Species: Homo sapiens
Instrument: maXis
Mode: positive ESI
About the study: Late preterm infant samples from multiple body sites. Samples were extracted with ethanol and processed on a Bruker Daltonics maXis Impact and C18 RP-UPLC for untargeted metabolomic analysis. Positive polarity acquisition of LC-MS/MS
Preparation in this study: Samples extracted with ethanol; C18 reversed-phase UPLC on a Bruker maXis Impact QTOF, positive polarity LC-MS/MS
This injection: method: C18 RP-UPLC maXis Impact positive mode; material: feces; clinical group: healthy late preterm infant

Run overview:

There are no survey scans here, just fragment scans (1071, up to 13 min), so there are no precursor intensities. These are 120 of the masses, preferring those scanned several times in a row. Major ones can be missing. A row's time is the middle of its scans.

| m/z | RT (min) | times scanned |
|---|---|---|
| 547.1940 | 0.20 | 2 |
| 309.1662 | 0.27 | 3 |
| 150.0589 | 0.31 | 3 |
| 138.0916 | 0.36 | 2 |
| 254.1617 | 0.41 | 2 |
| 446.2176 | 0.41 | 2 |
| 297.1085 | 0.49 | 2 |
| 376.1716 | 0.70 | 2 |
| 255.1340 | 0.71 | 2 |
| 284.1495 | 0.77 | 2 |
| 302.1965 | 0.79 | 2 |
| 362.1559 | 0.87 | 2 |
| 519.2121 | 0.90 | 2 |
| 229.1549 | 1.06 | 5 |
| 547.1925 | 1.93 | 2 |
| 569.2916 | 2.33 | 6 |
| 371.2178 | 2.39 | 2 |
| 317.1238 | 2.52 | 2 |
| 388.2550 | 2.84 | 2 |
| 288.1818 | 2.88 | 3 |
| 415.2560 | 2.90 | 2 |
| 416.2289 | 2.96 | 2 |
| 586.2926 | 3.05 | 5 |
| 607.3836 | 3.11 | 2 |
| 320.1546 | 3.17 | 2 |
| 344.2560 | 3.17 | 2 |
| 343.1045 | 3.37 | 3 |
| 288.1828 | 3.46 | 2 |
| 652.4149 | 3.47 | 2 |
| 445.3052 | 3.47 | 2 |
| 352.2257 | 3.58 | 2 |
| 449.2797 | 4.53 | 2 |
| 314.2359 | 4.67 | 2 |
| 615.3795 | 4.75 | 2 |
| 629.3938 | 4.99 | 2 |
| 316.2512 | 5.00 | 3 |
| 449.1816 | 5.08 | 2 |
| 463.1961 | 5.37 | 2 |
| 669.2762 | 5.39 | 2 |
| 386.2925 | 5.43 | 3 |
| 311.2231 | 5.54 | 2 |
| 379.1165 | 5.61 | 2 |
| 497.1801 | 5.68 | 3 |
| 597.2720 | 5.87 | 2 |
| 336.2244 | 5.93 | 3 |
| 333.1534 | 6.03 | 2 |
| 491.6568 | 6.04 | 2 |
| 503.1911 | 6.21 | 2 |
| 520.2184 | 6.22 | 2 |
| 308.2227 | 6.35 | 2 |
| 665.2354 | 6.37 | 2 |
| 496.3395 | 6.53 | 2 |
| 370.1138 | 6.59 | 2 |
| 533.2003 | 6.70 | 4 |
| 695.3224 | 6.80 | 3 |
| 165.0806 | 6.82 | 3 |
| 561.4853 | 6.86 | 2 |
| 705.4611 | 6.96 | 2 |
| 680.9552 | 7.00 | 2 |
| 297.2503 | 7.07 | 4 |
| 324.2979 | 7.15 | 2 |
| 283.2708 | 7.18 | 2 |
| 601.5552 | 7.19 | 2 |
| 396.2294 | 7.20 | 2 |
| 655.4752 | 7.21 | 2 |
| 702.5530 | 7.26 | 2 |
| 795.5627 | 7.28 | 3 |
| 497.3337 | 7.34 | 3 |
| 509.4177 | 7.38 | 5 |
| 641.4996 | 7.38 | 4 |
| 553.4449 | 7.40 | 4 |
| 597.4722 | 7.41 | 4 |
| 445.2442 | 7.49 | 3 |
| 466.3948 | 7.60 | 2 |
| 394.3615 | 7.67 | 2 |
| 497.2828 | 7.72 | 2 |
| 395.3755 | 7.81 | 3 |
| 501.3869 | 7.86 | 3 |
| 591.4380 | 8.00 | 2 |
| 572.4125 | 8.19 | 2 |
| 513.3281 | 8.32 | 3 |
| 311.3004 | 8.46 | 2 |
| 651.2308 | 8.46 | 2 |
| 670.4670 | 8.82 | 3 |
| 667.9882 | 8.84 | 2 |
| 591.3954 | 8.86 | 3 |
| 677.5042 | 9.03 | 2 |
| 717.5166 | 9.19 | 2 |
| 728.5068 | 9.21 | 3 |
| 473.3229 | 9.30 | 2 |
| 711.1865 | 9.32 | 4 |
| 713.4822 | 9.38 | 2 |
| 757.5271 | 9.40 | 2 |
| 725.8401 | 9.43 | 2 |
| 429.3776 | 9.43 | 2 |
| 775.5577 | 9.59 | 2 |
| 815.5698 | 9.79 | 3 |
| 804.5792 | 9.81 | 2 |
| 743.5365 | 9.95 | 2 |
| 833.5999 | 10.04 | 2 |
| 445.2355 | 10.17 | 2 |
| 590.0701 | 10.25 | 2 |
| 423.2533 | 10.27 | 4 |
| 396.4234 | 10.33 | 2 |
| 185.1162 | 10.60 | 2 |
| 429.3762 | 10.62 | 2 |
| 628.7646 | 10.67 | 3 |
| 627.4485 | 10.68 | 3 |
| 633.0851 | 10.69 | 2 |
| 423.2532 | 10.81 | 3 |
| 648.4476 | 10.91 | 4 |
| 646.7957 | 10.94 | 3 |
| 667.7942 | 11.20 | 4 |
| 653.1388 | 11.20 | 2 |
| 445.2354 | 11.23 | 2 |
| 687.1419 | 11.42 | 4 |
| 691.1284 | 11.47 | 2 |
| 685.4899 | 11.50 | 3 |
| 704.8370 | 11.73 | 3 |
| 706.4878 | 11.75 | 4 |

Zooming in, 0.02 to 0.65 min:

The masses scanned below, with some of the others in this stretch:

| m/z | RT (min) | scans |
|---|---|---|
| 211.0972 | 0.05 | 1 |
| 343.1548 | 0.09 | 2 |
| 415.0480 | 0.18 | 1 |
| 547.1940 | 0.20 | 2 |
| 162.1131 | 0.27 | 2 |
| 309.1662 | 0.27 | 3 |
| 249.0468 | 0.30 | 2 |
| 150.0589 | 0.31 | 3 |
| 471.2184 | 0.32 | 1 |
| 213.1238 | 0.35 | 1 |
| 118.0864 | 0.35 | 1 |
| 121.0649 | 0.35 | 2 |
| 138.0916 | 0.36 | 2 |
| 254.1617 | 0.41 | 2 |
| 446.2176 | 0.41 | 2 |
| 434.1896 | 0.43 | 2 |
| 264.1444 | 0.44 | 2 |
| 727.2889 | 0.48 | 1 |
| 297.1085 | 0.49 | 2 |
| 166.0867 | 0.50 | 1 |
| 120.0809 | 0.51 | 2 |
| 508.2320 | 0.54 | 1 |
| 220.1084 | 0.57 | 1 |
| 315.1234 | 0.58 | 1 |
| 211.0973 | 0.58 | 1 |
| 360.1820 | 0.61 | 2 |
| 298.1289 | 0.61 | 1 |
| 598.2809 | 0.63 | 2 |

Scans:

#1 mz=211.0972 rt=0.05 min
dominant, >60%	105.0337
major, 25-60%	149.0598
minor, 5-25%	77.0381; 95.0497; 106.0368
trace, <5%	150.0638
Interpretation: [M+H]+ of C11H14O4, probably 2-(2-Hydroxyethoxy)ethyl benzoate, O=C(OCCOCCO)c1ccccc1. Class: Benzene and substituted derivatives.
Possible structures for C11H14O4 [M+H]+ (probability):
2-(2-Hydroxyethoxy)ethyl benzoate, O=C(OCCOCCO)c1ccccc1 (75%)
none of these (25%)
Annotated peaks:
149.0598 = C9H9O2+ (piece *CCOC(=O)c1ccccc1)
105.0337 = C7H5O+ benzoyl
95.0497 = C6H7O+
77.0381 = C6H5+ phenyl

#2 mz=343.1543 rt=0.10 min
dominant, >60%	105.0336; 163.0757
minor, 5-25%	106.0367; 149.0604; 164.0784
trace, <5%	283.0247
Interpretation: [M+H]+ of C20H22O5; best candidate, uncertain: Di(propylene glycol) dibenzoate, CC(COCC(C)OC(=O)c1ccccc1)OC(=O)c1ccccc1.
Possible structures for C20H22O5 [M+H]+ (probability):
Di(propylene glycol) dibenzoate, CC(COCC(C)OC(=O)c1ccccc1)OC(=O)c1ccccc1 (60%)
2-(2-benzoyloxypropoxy)propyl benzoate, CC(COC(=O)c1ccccc1)OCC(C)OC(=O)c1ccccc1 (11%)
3-(3-benzoyloxypropoxy)propyl benzoate, O=C(OCCCOCCCOC(=O)c1ccccc1)c1ccccc1 (10%)
2-(1-benzoyloxypropan-2-yloxy)propyl benzoate, CC(COC(=O)c1ccccc1)OC(C)COC(=O)c1ccccc1 (9%)
none of these (10%)
Annotated peaks:
163.0757 = C10H11O2+
149.0604 = C9H9O2+
105.0336 = C7H5O+

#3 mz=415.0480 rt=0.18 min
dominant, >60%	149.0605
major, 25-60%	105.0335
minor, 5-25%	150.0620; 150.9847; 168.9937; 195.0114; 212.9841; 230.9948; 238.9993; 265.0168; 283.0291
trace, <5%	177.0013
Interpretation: Reads as inorganic or metal-containing ion. A better scan would help confirm this.

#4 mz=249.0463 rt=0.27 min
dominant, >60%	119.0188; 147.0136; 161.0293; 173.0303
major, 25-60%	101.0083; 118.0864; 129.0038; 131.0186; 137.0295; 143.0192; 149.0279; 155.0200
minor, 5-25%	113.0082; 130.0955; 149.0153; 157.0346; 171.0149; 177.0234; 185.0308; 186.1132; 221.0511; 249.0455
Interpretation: Mass differences fit CO to 221.0511, CH2O2 + H2O to 185.0308.

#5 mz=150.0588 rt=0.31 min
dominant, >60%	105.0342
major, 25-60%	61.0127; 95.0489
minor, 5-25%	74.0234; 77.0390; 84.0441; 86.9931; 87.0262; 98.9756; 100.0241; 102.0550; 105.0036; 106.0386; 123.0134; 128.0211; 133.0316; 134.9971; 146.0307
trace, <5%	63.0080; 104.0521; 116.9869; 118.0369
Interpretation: Composition C5H12NO2S+; not identified further. Much of the strong signal is not assigned to this ion.

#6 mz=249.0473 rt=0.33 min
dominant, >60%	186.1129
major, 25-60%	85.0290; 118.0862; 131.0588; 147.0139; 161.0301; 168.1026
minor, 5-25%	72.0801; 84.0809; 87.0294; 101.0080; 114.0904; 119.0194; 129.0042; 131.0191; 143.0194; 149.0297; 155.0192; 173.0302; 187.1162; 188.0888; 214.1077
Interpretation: Small ions: 85.0290 C4H5O2+.

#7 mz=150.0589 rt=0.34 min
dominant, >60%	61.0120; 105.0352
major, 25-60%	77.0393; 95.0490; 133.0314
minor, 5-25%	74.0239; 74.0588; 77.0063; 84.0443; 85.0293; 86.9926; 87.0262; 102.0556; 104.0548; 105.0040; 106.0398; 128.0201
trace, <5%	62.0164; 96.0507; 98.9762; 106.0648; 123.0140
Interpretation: Composition C5H12NO2S+; not identified further.

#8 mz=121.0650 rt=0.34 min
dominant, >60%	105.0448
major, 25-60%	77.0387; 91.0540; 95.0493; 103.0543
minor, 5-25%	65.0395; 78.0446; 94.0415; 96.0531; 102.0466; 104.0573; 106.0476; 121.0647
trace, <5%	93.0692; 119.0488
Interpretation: Composition C8H9O+; not identified further.
Annotated peaks:
121.0647 = C8H9O+ (precursor)
103.0543 = C8H7+
95.0493 = C6H7O+
91.0540 = C7H7+
77.0387 = C6H5+
65.0395 = C5H5+

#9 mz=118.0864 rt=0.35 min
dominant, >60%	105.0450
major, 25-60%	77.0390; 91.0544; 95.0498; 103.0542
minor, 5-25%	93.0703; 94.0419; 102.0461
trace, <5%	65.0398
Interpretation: Composition C5H12NO2+; not identified further. Much of the strong signal is not assigned to this ion.

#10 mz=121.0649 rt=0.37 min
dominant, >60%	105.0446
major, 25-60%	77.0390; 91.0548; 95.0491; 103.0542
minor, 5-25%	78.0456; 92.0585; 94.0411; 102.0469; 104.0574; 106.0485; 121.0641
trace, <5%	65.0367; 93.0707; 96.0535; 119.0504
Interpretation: Composition C8H9O+; not identified further.
Annotated peaks:
121.0641 = C8H9O+ (precursor)
103.0542 = C8H7+
95.0491 = C6H7O+
91.0548 = C7H7+
77.0390 = C6H5+

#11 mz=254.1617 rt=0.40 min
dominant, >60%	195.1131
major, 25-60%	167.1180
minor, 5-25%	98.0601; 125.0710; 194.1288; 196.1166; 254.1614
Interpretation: Tentatively Verpacamide A, NC(N)=NCCCC1NC(=O)C2CCCN2C1=O or a related isomer (C11H19N5O2, [M+H]+). Class: Carboxylic acids and derivatives.
Annotated peaks:
254.1614 = C11H20N5O2+ (precursor)
195.1131 = C10H15N2O2+
194.1288 = C10H16N3O+
167.1180 = C9H15N2O+
125.0710 = C6H9N2O+
98.0601 = C5H8NO+

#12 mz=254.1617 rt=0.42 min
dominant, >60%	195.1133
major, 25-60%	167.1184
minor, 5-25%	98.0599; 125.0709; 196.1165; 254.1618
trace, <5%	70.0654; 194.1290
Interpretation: Tentatively Verpacamide A, NC(N)=NCCCC1NC(=O)C2CCCN2C1=O or a related isomer (C11H19N5O2, [M+H]+).
Annotated peaks:
254.1618 = C11H20N5O2+ (precursor)
195.1133 = C10H15N2O2+
194.1290 = C10H16N3O+
167.1184 = C9H15N2O+
125.0709 = C6H9N2O+
98.0599 = C5H8NO+

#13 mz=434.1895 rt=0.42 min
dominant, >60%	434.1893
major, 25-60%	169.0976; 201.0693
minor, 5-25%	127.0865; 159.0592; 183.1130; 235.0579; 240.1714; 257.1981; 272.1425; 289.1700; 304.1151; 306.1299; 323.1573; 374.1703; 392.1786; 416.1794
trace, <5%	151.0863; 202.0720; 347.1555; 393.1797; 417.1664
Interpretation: Likely formula C17H31N5O4S2 ([M+H]+, ion C17H32N5O4S2+). Class: Carboxylic acids and derivatives.
Annotated peaks:
434.1893 = C17H32N5O4S2+ (precursor)
417.1664 = C17H29N4O4S2+
416.1794 = C17H30N5O3S2+
392.1786 = C15H30N5O3S2+
374.1703 = C15H28N5O2S2+
289.1700 = C12H25N4O2S+
257.1981 = C12H25N4O2+
240.1714 = C12H22N3O2+
183.1130 = C9H15N2O2+
169.0976 = C8H13N2O2+
159.0592 = C6H11N2OS+
151.0863 = C8H11N2O+
127.0865 = C6H11N2O+

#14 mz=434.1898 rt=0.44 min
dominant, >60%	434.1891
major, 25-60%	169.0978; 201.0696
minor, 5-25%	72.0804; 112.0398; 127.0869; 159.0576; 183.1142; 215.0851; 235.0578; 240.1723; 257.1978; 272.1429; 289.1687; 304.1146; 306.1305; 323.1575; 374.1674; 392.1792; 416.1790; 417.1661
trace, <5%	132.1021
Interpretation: Likely formula C17H31N5O4S2 ([M+H]+, ion C17H32N5O4S2+). A better scan would help confirm this.
Annotated peaks:
434.1891 = C17H32N5O4S2+ (precursor)
417.1661 = C17H29N4O4S2+
416.1790 = C17H30N5O3S2+
392.1792 = C15H30N5O3S2+
374.1674 = C15H28N5O2S2+
272.1429 = C12H22N3O2S+
257.1978 = C12H25N4O2+
183.1142 = C9H15N2O2+
169.0978 = C8H13N2O2+
132.1021 = C6H14NO2+
127.0869 = C6H11N2O+
112.0398 = C5H6NO2+
72.0804 = C4H10N+

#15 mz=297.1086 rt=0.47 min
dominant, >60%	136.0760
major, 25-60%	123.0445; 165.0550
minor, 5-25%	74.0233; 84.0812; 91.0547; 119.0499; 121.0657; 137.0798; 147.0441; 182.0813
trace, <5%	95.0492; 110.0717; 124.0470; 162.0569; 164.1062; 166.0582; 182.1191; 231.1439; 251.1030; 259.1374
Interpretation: [M+H]+ of C13H16N2O6; best candidate, uncertain: NC(CC(=O)NC(Cc1ccc(O)cc1)C(=O)O)C(=O)O.
Possible structures for C13H16N2O6 [M+H]+ (probability):
NC(CC(=O)NC(Cc1ccc(O)cc1)C(=O)O)C(=O)O (60%)
Aspartyltyrosine, NC(CC(=O)O)C(=O)NC(Cc1ccc(O)cc1)C(=O)O (12%)
NC(CC(=O)OC(=O)C(N)Cc1ccc(O)cc1)C(=O)O (3%)
none of these (25%)
Annotated peaks:
251.1030 = C12H15N2O4+
182.0813 = C9H12NO3+
165.0550 = C9H9O3+
162.0569 = C9H8NO2+
147.0441 = C9H7O2+
136.0760 = C8H10NO+
123.0445 = C7H7O2+
121.0657 = C8H9O+
119.0499 = C8H7O+
91.0547 = C7H7+
84.0812 = C5H10N+
74.0233 = C2H4NO2+

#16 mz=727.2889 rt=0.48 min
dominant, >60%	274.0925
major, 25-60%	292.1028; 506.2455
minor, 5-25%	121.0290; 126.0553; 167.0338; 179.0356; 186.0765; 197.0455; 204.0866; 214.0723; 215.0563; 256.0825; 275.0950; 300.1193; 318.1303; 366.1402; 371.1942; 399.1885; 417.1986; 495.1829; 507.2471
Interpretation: Formula candidates: C28H47N4O18+, score 0.10.

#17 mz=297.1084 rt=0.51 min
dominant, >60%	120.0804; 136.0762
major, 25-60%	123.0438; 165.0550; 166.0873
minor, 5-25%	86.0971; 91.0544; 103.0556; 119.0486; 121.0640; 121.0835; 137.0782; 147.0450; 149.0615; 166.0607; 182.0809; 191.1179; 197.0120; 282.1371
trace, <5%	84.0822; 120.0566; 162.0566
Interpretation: Likely formula C13H16N2O6 ([M+H]+, ion C13H17N2O6+).
Possible structures for C13H16N2O6 [M+H]+ (probability):
NC(CC(=O)NC(Cc1ccc(O)cc1)C(=O)O)C(=O)O (6%)
Aspartyltyrosine, NC(CC(=O)O)C(=O)NC(Cc1ccc(O)cc1)C(=O)O (6%)
none of these (88%)
Annotated peaks:
191.1179 = C11H15N2O+
182.0809 = C9H12NO3+
166.0873 = C9H12NO2+
165.0550 = C9H9O3+
162.0566 = C9H8NO2+
149.0615 = C9H9O2+
147.0450 = C9H7O2+
136.0762 = C8H10NO+
123.0438 = C7H7O2+
121.0640 = C8H9O+
120.0804 = C8H10N+
119.0486 = C8H7O+
103.0556 = C8H7+
91.0544 = C7H7+
86.0971 = C5H12N+
84.0822 = C5H10N+

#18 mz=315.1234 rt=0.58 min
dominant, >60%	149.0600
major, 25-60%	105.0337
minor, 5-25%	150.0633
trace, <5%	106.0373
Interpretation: [M+H]+ of C18H18O5; best candidate, uncertain: Diethylene glycol dibenzoate, O=C(OCCOCCOC(=O)c1ccccc1)c1ccccc1.
Possible structures for C18H18O5 [M+H]+ (probability):
Diethylene glycol dibenzoate, O=C(OCCOCCOC(=O)c1ccccc1)c1ccccc1 (56%)
none of these (44%)
Annotated peaks:
149.0600 = C9H9O2+
105.0337 = C7H5O+

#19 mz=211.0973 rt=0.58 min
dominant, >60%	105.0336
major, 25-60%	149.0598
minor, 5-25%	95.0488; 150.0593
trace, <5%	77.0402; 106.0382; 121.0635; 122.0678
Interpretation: [M+H]+ of C11H14O4, probably 2-(2-Hydroxyethoxy)ethyl benzoate, O=C(OCCOCCO)c1ccccc1. Class: Benzene and substituted derivatives.
Possible structures for C11H14O4 [M+H]+ (probability):
2-(2-Hydroxyethoxy)ethyl benzoate, O=C(OCCOCCO)c1ccccc1 (75%)
none of these (25%)
Annotated peaks:
149.0598 = C9H9O2+ (piece *CCOC(=O)c1ccccc1)
121.0635 = C8H9O+
105.0336 = C7H5O+ benzoyl
95.0488 = C6H7O+

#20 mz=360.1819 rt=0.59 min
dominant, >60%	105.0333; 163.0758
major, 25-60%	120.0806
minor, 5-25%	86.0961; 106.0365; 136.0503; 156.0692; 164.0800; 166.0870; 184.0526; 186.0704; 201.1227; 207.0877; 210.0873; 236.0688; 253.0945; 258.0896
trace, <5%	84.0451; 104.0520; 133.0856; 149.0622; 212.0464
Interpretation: Likely formula C20H25NO5 ([M+H]+, ion C20H26NO5+). A better scan would help confirm this.
Possible structures for C20H22O5 [M+NH4]+ (probability):
Di(propylene glycol) dibenzoate, CC(COCC(C)OC(=O)c1ccccc1)OC(=O)c1ccccc1 (10%)
none of these (90%)
Annotated peaks:
166.0870 = C9H12NO2+
163.0758 = C10H11O2+
120.0806 = C8H10N+
105.0333 = C7H5O+
86.0961 = C5H12N+

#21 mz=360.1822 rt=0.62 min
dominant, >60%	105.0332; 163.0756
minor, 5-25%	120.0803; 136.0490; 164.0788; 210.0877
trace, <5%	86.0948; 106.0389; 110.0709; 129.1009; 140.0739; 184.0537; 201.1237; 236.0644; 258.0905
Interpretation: [M+NH4]+ of C20H22O5; best candidate, uncertain: Di(propylene glycol) dibenzoate, CC(COCC(C)OC(=O)c1ccccc1)OC(=O)c1ccccc1. Class: Benzene and substituted derivatives.
Possible structures for C20H22O5 [M+NH4]+ (probability):
Di(propylene glycol) dibenzoate, CC(COCC(C)OC(=O)c1ccccc1)OC(=O)c1ccccc1 (61%)
2-(2-benzoyloxypropoxy)propyl benzoate, CC(COC(=O)c1ccccc1)OCC(C)OC(=O)c1ccccc1 (14%)
2-(1-benzoyloxypropan-2-yloxy)propyl benzoate, CC(COC(=O)c1ccccc1)OC(C)COC(=O)c1ccccc1 (6%)
3-(3-benzoyloxypropoxy)propyl benzoate, O=C(OCCCOCCCOC(=O)c1ccccc1)c1ccccc1 (4%)
none of these (15%)
Annotated peaks:
163.0756 = C10H11O2+
105.0332 = C7H5O+

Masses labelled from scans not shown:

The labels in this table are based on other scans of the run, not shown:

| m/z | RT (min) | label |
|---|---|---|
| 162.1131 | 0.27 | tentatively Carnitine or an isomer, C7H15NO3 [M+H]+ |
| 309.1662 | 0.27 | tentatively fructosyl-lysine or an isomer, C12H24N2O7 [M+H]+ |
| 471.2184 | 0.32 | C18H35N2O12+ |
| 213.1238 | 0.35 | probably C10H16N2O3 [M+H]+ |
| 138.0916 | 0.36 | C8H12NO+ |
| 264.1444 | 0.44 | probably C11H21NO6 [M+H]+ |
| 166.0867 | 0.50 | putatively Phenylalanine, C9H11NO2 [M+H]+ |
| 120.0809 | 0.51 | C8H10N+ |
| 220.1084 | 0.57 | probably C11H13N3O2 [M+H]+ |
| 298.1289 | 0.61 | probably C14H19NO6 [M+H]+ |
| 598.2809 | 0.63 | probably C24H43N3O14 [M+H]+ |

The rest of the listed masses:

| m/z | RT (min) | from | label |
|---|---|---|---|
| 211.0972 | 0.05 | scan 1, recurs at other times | likely 2-(2-Hydroxyethoxy)ethyl benzoate, C11H14O4 [M+H]+, usually a lab contaminant (perhaps background, or a peak's tail) |
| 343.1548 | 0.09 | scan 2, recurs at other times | tentatively Di(propylene glycol) dibenzoate, C20H22O5 [M+H]+, usually a lab contaminant (perhaps background, or a peak's tail) |
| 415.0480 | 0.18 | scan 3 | probably an inorganic or metal-containing ion |
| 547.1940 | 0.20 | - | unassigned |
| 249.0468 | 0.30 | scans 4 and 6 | unassigned |
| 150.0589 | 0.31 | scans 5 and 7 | probably C5H12NO2S+ (the spectrum may be mixed) |
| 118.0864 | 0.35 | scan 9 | probably C5H12NO2+ (the spectrum may be mixed) |
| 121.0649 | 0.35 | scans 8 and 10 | C8H9O+ |
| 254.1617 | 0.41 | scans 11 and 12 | tentatively Verpacamide A or an isomer, C11H19N5O2 [M+H]+ |
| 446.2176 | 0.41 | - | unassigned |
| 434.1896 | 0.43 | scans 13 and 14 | probably C17H31N5O4S2 [M+H]+ |
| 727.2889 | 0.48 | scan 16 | unassigned |
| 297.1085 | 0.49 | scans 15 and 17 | tentatively NC(CC(=O)NC(Cc1ccc(O)cc1)C(=O)O)C(=O)O, C13H16N2O6 [M+H]+ |
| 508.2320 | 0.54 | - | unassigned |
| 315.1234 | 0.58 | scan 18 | tentatively Diethylene glycol dibenzoate, C18H18O5 [M+H]+, usually a lab contaminant |
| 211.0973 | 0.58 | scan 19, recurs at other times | likely 2-(2-Hydroxyethoxy)ethyl benzoate, C11H14O4 [M+H]+, usually a lab contaminant (perhaps background, or a peak's tail) |
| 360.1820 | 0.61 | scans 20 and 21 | tentatively Di(propylene glycol) dibenzoate, C20H22O5 [M+NH4]+, usually a lab contaminant |